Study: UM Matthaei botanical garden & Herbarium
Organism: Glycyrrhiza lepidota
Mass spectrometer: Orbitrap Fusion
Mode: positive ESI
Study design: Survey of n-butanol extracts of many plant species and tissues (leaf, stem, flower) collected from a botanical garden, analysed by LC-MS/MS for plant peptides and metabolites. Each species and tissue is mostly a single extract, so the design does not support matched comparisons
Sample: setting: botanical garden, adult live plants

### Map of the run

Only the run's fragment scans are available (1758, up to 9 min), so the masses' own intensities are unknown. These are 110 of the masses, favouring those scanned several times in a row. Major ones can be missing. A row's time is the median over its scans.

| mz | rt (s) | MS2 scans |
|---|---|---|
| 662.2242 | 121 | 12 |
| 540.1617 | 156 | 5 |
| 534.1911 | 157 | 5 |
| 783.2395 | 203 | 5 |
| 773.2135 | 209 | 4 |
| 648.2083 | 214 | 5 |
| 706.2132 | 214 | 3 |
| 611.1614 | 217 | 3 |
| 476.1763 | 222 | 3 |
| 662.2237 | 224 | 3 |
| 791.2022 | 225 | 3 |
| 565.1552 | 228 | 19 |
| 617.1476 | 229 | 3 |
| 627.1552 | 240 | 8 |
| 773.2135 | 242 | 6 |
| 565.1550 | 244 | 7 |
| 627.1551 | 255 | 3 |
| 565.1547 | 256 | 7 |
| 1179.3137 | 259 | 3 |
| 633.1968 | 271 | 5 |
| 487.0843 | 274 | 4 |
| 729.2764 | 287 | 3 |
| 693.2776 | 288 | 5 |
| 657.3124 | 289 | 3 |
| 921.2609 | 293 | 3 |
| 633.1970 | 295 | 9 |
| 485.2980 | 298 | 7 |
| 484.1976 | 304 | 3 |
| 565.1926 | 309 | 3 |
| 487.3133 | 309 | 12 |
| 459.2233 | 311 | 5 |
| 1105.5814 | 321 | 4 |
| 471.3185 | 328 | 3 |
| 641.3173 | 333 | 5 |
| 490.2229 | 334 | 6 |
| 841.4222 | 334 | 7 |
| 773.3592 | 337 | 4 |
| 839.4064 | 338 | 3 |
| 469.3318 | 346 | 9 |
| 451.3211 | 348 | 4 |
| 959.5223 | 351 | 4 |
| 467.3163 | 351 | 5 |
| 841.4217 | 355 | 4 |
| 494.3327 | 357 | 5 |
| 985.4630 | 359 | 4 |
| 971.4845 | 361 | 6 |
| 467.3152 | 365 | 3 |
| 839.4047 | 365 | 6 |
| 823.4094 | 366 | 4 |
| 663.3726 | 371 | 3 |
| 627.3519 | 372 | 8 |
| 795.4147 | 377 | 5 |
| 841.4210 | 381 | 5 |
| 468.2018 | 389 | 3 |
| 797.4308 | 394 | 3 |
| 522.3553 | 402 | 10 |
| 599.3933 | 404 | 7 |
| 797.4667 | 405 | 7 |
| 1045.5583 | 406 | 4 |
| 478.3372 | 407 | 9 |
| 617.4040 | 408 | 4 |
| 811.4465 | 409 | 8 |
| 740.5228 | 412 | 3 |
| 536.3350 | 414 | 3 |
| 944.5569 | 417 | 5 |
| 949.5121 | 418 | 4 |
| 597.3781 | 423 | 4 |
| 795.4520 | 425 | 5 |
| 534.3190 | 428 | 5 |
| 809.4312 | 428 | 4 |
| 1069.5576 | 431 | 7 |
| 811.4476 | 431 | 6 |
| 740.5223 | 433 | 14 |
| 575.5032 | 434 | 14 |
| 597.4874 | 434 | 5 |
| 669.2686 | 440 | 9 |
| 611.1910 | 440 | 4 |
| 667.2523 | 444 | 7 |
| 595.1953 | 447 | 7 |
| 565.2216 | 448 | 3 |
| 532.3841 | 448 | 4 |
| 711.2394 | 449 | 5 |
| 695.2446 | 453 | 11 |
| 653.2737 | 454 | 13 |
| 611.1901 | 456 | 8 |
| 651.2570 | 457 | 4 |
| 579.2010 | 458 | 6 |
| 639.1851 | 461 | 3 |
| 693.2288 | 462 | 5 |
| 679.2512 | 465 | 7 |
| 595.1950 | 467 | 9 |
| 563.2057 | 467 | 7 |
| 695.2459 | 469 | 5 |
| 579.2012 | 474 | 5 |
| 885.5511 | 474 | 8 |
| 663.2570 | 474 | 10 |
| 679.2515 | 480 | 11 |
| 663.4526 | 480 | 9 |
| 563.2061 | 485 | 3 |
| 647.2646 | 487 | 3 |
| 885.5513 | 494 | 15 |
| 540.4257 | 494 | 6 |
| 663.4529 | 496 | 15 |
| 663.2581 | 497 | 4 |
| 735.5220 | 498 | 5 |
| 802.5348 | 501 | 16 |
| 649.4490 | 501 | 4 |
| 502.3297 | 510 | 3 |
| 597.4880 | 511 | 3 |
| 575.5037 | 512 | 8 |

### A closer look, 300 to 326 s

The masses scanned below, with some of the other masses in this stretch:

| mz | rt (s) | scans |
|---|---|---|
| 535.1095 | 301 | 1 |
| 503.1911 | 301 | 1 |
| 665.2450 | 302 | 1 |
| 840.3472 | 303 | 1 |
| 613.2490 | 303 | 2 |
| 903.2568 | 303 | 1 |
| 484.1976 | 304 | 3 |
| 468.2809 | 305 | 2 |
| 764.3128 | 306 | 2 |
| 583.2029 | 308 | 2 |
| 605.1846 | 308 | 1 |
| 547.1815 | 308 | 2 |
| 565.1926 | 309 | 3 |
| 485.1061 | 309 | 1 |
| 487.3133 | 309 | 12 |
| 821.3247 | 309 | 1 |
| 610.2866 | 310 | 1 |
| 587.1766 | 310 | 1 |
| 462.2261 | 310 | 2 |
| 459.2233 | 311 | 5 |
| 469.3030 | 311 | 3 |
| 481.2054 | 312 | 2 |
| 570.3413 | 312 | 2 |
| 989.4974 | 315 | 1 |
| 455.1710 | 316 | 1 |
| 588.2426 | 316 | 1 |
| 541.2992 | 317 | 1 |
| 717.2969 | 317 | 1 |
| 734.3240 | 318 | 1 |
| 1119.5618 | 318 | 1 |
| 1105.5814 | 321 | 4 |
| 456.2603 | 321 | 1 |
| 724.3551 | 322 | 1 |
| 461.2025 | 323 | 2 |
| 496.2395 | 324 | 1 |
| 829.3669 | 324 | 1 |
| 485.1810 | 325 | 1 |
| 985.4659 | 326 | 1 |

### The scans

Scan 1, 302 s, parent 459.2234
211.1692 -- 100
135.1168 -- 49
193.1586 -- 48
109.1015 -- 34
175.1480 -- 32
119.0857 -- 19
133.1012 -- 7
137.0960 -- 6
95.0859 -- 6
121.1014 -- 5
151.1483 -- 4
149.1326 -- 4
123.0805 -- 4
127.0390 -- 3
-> [M+H]+ of C22H34O10; a weak lead is CC1=CC(=O)CC(C)(C)C1CCC(C)OC1OC(COC(=O)CC(=O)O)C(O)C(O)C1O or something close to it. Likely class: Fatty Acyls.
Fragment ions:
  95.0859 C7H11+
  109.1015 C8H13+
  119.0857 C9H11+
  121.1014 C9H13+
  133.1012 C10H13+
  135.1168 C10H15+
  137.0960 C9H13O+
  151.1483 C11H19+
  175.1480 C13H19+
  193.1586 C13H21O+
  211.1692 C13H23O2+

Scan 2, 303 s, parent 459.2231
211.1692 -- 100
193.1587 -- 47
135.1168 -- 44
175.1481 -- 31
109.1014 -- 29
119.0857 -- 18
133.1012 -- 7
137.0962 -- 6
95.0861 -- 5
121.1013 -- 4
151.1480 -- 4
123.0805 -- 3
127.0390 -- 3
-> [M+H]+ of C22H34O10; a weak lead is CC1=CC(=O)CC(C)(C)C1CCC(C)OC1OC(COC(=O)CC(=O)O)C(O)C(O)C1O or something close to it.
Fragment ions:
  95.0861 C7H11+
  109.1014 C8H13+
  119.0857 C9H11+
  121.1013 C9H13+
  133.1012 C10H13+
  135.1168 C10H15+
  137.0962 C9H13O+
  175.1481 C13H19+
  193.1587 C13H21O+
  211.1692 C13H23O2+

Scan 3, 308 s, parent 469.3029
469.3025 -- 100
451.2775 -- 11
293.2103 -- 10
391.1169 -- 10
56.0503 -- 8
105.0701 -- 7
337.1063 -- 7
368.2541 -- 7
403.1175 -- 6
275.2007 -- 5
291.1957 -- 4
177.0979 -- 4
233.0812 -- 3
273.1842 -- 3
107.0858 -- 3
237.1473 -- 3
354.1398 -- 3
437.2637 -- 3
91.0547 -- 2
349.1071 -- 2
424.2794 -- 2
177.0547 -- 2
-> Fragments with one fitting formula: 107.0858 C8H11+, 105.0701 C8H9+, 91.0547 C7H7+, 56.0503 C3H6N+.

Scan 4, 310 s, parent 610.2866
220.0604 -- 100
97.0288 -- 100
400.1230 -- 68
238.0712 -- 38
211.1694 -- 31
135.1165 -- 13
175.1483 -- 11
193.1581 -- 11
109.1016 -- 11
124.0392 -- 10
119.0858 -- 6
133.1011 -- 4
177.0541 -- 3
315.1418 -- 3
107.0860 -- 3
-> C30H44NO12+; most likely C30H43NO12 as [M+H]+. No structure assigned.
Fragment ions:
  97.0288 C5H5O2+
  109.1016 C8H13+
  119.0858 C9H11+
  124.0392 C6H6NO2+
  135.1165 C10H15+
  175.1483 C13H19+
  193.1581 C13H21O+
  211.1694 C13H23O2+
  220.0604 C11H10NO4+
  238.0712 C11H12NO5+
  400.1230 C17H22NO10+

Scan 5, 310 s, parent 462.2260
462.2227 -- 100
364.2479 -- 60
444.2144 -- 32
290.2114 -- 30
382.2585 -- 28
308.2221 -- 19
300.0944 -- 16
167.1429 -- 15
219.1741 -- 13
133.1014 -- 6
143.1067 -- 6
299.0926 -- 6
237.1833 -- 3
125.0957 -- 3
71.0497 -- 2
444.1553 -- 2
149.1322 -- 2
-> Precursor loses H2O to 444.2144, HPO3 to 382.2585, H3PO4 to 364.2479. Fragments with one fitting formula: 133.1014 C10H13+.

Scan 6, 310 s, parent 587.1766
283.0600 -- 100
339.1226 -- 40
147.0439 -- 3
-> Tentative composition C29H31O13+.
Fragment ions:
  283.0600 C16H11O5+
  339.1226 C20H19O5+

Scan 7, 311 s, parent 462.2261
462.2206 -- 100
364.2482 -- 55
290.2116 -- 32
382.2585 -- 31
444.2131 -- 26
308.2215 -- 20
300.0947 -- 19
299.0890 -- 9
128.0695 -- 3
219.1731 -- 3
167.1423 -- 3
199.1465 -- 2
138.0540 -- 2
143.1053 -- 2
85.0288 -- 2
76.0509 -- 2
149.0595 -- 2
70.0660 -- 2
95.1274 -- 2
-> Precursor loses HPO3 to 382.2585, H3PO4 to 364.2482.

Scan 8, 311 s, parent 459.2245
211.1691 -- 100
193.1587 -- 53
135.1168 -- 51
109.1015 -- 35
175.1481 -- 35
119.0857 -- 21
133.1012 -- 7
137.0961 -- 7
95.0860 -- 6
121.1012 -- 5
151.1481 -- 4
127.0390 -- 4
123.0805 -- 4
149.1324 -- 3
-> [M+H]+ of C22H34O10; a weak lead is CC1=CC(=O)CC(C)(C)C1CCC(C)OC1OC(COC(=O)CC(=O)O)C(O)C(O)C1O or something close to it. Likely class: Fatty Acyls.
Fragment ions:
  95.0860 C7H11+
  109.1015 C8H13+
  119.0857 C9H11+
  121.1012 C9H13+
  133.1012 C10H13+
  135.1168 C10H15+
  137.0961 C9H13O+
  151.1481 C11H19+
  175.1481 C13H19+
  193.1587 C13H21O+
  211.1691 C13H23O2+

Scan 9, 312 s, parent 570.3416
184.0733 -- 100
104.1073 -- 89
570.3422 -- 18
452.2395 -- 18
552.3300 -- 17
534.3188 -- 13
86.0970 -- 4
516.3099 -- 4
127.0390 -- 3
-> A weak lead: LPC 18:1;O3, C26H52NO10P, [M+H]+.
Fragment ions:
  86.0970 C5H12N+
  104.1073 C5H14NO+
  184.0733 C5H15NO4P+
  452.2395 C20H39NO8P+
  534.3188 C26H49NO8P+
  552.3300 C26H51NO9P+
  570.3422 precursor

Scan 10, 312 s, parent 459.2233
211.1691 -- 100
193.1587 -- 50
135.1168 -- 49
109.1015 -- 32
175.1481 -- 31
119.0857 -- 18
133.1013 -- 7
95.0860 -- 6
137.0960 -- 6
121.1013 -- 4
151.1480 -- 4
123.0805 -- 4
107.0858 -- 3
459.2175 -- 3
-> [M+H]+ of C22H34O10; a weak lead is CC1=CC(=O)CC(C)(C)C1CCC(C)OC1OC(COC(=O)CC(=O)O)C(O)C(O)C1O or something close to it. Likely class: Fatty Acyls.
Fragment ions:
  95.0860 C7H11+
  109.1015 C8H13+
  119.0857 C9H11+
  121.1013 C9H13+
  133.1013 C10H13+
  135.1168 C10H15+
  137.0960 C9H13O+
  151.1480 C11H19+
  175.1481 C13H19+
  193.1587 C13H21O+
  211.1691 C13H23O2+
  459.2175 precursor

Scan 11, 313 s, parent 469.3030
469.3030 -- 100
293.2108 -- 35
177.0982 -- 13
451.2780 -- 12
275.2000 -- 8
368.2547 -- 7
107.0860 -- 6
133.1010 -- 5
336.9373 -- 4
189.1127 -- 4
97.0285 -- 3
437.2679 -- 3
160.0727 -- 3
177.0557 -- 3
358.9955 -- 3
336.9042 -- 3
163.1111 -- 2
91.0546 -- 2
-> Fragments with one fitting formula: 133.1010 C10H13+, 107.0860 C8H11+, 91.0546 C7H7+.

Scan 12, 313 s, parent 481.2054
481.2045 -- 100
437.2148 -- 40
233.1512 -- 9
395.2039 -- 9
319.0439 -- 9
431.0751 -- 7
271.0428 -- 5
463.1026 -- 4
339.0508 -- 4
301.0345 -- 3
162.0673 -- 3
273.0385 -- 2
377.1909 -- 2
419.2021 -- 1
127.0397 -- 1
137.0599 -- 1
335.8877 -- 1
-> Comes out with scan 1, and together they fit one molecule, C22H34O10, as [M+H]+ there and [M+Na]+ here. That would make the ion C22H34NaO10+.
Fragment ions:
  233.1512 C13H22NaO2+
  271.0428 C9H12NaO8+
  395.2039 C19H32NaO7+
  437.2148 C21H34NaO8+
  481.2045 precursor
Chance of each structure for C22H34O10 [M+Na]+:
  0.35 CC1=CC(=O)CC(C)(C)C1CCC(C)OC1OC(COC(=O)CC(=O)O)C(O)C(O)C1O
  0.65 other

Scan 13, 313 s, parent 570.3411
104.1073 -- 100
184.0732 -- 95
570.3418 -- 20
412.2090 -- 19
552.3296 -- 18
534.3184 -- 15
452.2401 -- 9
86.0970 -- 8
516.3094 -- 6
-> A weak lead: LPC 18:1;O3, C26H52NO10P, [M+H]+.
Fragment ions:
  86.0970 C5H12N+
  104.1073 C5H14NO+
  184.0732 C5H15NO4P+
  412.2090 C17H35NO8P+
  452.2401 C20H39NO8P+
  516.3094 C26H47NO7P+
  534.3184 C26H49NO8P+
  552.3296 C26H51NO9P+
  570.3418 precursor

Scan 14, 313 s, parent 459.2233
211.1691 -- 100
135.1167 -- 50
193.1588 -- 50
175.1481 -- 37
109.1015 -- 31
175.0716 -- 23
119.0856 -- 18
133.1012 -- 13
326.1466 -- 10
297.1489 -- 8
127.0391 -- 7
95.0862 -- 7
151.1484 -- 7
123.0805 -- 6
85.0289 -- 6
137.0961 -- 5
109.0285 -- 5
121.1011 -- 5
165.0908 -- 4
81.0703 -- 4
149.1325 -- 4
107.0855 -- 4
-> [M+H]+ of C22H34O10; a weak lead is CC1=CC(=O)CC(C)(C)C1CCC(C)OC1OC(COC(=O)CC(=O)O)C(O)C(O)C1O or something close to it. Likely class: Fatty Acyls.
Fragment ions:
  81.0703 C6H9+
  85.0289 C4H5O2+
  95.0862 C7H11+
  109.0285 C6H5O2+
  109.1015 C8H13+
  119.0856 C9H11+
  121.1011 C9H13+
  123.0805 C8H11O+
  127.0391 C6H7O3+
  133.1012 C10H13+
  135.1167 C10H15+
  137.0961 C9H13O+
  149.1325 C11H17+
  151.1484 C11H19+
  165.0908 C10H13O2+
  175.1481 C13H19+
  193.1588 C13H21O+
  211.1691 C13H23O2+
  297.1489 C19H21O3+

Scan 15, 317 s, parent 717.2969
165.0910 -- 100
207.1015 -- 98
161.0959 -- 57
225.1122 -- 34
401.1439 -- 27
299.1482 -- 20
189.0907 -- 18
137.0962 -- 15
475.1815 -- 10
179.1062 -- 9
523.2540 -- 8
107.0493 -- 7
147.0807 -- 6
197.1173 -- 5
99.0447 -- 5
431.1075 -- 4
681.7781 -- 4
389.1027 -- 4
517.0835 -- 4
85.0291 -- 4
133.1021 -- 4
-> Ranked ion formulas (unconfirmed): C33H49O17+ 0.51. If right, neutral C33H48O17, [M+H]+. Under C33H49O17+: fragment formulas: 523.2540 C27H39O10+, 517.0835 C20H21O16+, 475.1815 C21H31O12+, 401.1439 C18H25O10+, 389.1027 C23H17O6+, 299.1482 C15H23O6+, 225.1122 C12H17O4+, 207.1015 C12H15O3+, 197.1173 C11H17O3+, 189.0907 C12H13O2+, 179.1062 C11H15O2+, 165.0910 C10H13O2+, 161.0959 C11H13O+, 147.0807 C10H11O+, 137.0962 C9H13O+, 107.0493 C7H7O+, 99.0447 C5H7O2+.

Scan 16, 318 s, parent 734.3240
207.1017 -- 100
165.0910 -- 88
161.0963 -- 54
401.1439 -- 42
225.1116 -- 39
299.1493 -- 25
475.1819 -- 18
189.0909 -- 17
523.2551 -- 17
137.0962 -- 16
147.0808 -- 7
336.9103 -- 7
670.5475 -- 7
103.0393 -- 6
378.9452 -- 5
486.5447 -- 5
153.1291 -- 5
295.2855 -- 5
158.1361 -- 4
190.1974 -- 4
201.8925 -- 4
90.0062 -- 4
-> C33H52NO17+; most likely C33H48O17 as [M+NH4]+. No structure assigned. A better scan would help confirm this.
Fragment ions:
  103.0393 C4H7O3+
  137.0962 C9H13O+
  147.0808 C10H11O+
  161.0963 C11H13O+
  165.0910 C10H13O2+
  189.0909 C12H13O2+
  207.1017 C12H15O3+
  225.1116 C12H17O4+
  299.1493 C15H23O6+
  401.1439 C18H25O10+
  475.1819 C21H31O12+
  523.2551 C27H39O10+

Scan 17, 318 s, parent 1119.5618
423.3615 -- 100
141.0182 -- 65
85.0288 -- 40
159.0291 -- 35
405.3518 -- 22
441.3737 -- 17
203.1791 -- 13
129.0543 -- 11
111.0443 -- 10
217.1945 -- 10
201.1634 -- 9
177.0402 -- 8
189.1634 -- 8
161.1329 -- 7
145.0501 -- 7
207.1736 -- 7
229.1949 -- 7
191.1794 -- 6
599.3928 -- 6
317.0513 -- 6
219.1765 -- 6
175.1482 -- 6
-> C54H87O24+; most likely C54H86O24 as [M+H]+. No structure assigned. Likely class: Prenol lipids.
Fragment ions:
  85.0288 C4H5O2+
  111.0443 C6H7O2+
  129.0543 C6H9O3+
  141.0182 C6H5O4+
  145.0501 C6H9O4+
  159.0291 C6H7O5+
  161.1329 C12H17+
  175.1482 C13H19+
  177.0402 C6H9O6+
  189.1634 C14H21+
  191.1794 C14H23+
  201.1634 C15H21+
  203.1791 C15H23+
  207.1736 C14H23O+
  217.1945 C16H25+
  229.1949 C17H25+
  317.0513 C12H13O10+
  405.3518 C30H45+
  423.3615 C30H47O+
  441.3737 C30H49O2+

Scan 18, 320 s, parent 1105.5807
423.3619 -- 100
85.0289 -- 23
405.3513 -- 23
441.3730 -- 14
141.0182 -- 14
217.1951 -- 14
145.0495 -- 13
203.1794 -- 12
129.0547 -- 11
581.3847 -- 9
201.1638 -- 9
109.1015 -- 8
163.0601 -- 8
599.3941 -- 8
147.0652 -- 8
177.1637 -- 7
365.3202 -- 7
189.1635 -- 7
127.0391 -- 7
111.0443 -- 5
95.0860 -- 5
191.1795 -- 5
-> C54H89O23+; most likely C54H88O23 as [M+H]+. No structure assigned. Likely class: Prenol lipids.
Fragment ions:
  85.0289 C4H5O2+
  95.0860 C7H11+
  109.1015 C8H13+
  111.0443 C6H7O2+
  127.0391 C6H7O3+
  129.0547 C6H9O3+
  141.0182 C6H5O4+
  145.0495 C6H9O4+
  147.0652 C6H11O4+
  163.0601 C6H11O5+
  177.1637 C13H21+
  189.1635 C14H21+
  191.1795 C14H23+
  201.1638 C15H21+
  203.1794 C15H23+
  217.1951 C16H25+
  365.3202 C27H41+
  405.3513 C30H45+
  423.3619 C30H47O+
  441.3730 C30H49O2+
Chance of each structure for C54H88O23 [M+H]+:
  0.26 Primulic acid, CC1OC(OC2C(OC3CCC4(C)C(CCC5(C)C4CC=C4C6CC(C)(C)CCC6(CO)C(O)CC45C)C3(C)C)OC(C(=O)O)C(OC3OC(COC4OC(CO)C(O)C(O)C4O)C(O)C(O)C3O)C2O)C(O)C(O)C1O
  0.06 CC1OC(OC2C(OC3OC(CO)C(O)C(O)C3OC3OC(CO)C(O)C(O)C3O)OC(C(=O)OC3CCC4(C)C(CCC5(C)C4CC=C4C6CC(C)(C)CCC6(CO)C(O)CC45C)C3(C)C)C(O)C2O)C(O)C(O)C1O
  0.68 other

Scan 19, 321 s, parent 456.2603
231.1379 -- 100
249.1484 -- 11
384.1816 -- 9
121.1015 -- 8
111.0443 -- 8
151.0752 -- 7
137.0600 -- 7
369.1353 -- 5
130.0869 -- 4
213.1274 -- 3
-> Fragments with one fitting formula: 121.1015 C9H13+, 111.0443 C6H7O2+.

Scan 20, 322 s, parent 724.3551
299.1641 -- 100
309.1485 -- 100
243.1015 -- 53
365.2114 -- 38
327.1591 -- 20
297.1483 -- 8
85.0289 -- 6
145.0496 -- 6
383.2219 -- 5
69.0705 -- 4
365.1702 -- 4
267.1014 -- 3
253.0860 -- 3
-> Ranked ion formulas (unconfirmed): C36H54NO14+ 0.15. Fragments with one fitting formula: 85.0289 C4H5O2+.

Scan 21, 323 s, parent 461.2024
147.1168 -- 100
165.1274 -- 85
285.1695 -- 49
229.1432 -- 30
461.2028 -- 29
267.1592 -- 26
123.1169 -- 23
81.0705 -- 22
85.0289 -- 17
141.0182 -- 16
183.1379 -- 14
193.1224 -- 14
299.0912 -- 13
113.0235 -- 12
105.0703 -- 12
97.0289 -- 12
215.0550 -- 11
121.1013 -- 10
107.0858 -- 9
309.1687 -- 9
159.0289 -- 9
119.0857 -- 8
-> Tentative composition C21H33O11+.
Fragment ions:
  81.0705 C6H9+
  85.0289 C4H5O2+
  97.0289 C5H5O2+
  105.0703 C8H9+
  107.0858 C8H11+
  113.0235 C5H5O3+
  119.0857 C9H11+
  121.1013 C9H13+
  123.1169 C9H15+
  141.0182 C6H5O4+
  147.1168 C11H15+
  159.0289 C6H7O5+
  165.1274 C11H17O+
  183.1379 C11H19O2+
  193.1224 C12H17O2+
  215.0550 C9H11O6+
  229.1432 C12H21O4+
  267.1592 C15H23O4+
  285.1695 C15H25O5+
  309.1687 C17H25O5+
  461.2028 precursor

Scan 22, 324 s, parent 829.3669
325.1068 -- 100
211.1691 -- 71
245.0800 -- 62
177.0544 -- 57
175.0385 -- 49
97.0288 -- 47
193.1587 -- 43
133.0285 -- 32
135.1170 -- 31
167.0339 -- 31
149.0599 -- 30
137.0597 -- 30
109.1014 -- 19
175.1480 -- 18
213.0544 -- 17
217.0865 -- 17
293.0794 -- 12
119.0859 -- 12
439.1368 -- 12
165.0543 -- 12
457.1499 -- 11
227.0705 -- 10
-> Fragments with one fitting formula: 135.1170 C10H15+, 119.0859 C9H11+, 109.1014 C8H13+, 97.0288 C5H5O2+.

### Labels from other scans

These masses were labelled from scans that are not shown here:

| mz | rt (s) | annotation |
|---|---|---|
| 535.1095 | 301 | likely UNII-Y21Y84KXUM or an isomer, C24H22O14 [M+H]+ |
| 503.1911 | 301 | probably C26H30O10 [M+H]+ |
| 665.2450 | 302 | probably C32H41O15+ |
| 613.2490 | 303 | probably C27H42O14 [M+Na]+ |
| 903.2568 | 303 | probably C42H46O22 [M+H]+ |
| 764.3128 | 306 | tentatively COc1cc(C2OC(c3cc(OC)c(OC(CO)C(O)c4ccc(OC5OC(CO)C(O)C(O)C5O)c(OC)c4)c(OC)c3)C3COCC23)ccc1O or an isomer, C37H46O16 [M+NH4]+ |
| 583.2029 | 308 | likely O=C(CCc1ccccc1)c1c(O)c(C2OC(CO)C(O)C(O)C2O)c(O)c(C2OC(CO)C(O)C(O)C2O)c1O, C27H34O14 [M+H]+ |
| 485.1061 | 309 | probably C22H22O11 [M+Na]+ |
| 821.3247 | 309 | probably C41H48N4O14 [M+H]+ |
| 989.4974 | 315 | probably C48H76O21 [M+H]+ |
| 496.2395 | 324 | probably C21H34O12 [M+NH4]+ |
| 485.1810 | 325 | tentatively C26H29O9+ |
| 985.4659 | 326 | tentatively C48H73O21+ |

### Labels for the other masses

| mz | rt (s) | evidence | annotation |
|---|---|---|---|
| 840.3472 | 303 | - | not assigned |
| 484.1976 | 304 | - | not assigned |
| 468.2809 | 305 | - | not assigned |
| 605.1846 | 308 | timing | probably [M+Na]+ of the molecule that gives 583.2029 (C27H34O14) |
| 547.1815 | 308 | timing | probably [M+H-2H2O]+ of the molecule that gives 583.2029 (C27H34O14) |
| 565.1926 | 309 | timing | probably [M+H-H2O]+ of the molecule that gives 583.2029 (C27H34O14) |
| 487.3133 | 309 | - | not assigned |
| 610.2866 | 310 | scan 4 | probably C30H43NO12 [M+H]+ |
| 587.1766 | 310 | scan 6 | tentatively C29H31O13+ |
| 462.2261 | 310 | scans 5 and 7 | not assigned |
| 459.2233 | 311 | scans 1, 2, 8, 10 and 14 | tentatively CC1=CC(=O)CC(C)(C)C1CCC(C)OC1OC(COC(=O)CC(=O)O)C(O)C(O)C1O or an isomer, C22H34O10 [M+H]+ |
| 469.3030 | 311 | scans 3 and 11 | not assigned |
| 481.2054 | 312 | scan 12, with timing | probably [M+Na]+ of the molecule that gives 459.2233 (C22H34O10) |
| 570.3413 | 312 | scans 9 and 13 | tentatively LPC 18:1;O3, C26H52NO10P [M+H]+ |
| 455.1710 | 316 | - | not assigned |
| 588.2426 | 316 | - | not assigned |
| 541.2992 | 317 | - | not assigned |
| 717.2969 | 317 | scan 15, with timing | probably [M+H]+ of the molecule that gives 734.3240 (C33H48O17) |
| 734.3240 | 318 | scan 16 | probably C33H48O17 [M+NH4]+ |
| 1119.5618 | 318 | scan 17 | probably C54H86O24 [M+H]+ |
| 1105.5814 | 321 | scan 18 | probably C54H88O23 [M+H]+ |
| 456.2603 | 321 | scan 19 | not assigned |
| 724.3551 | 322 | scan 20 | not assigned |
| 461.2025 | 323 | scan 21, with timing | probably [M+H-H2O]+ of the molecule that gives 496.2395 (C21H34O12) |
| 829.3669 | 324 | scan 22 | not assigned |

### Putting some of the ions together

- At 308 s, 4 masses probably come from one molecule, likely O=C(CCc1ccccc1)c1c(O)c(C2OC(CO)C(O)C(O)C2O)c(O)c(C2OC(CO)C(O)C(O)C2O)c1O (C27H34O14): 583.2029 [M+H]+, 605.1846 [M+Na]+, 565.1926 [M+H-H2O]+ and 547.1815 [M+H-2H2O]+.
- At 311 s, 2 masses probably come from one molecule, tentatively CC1=CC(=O)CC(C)(C)C1CCC(C)OC1OC(COC(=O)CC(=O)O)C(O)C(O)C1O or an isomer (C22H34O10): 459.2233 [M+H]+ and 481.2054 [M+Na]+.
- At 318 s, 2 masses probably come from one molecule, C33H48O17: 734.3240 [M+NH4]+ and 717.2969 [M+H]+.
- At 324 s, 2 masses probably come from one molecule, C21H34O12: 496.2395 [M+NH4]+ and 461.2025 [M+H-H2O]+.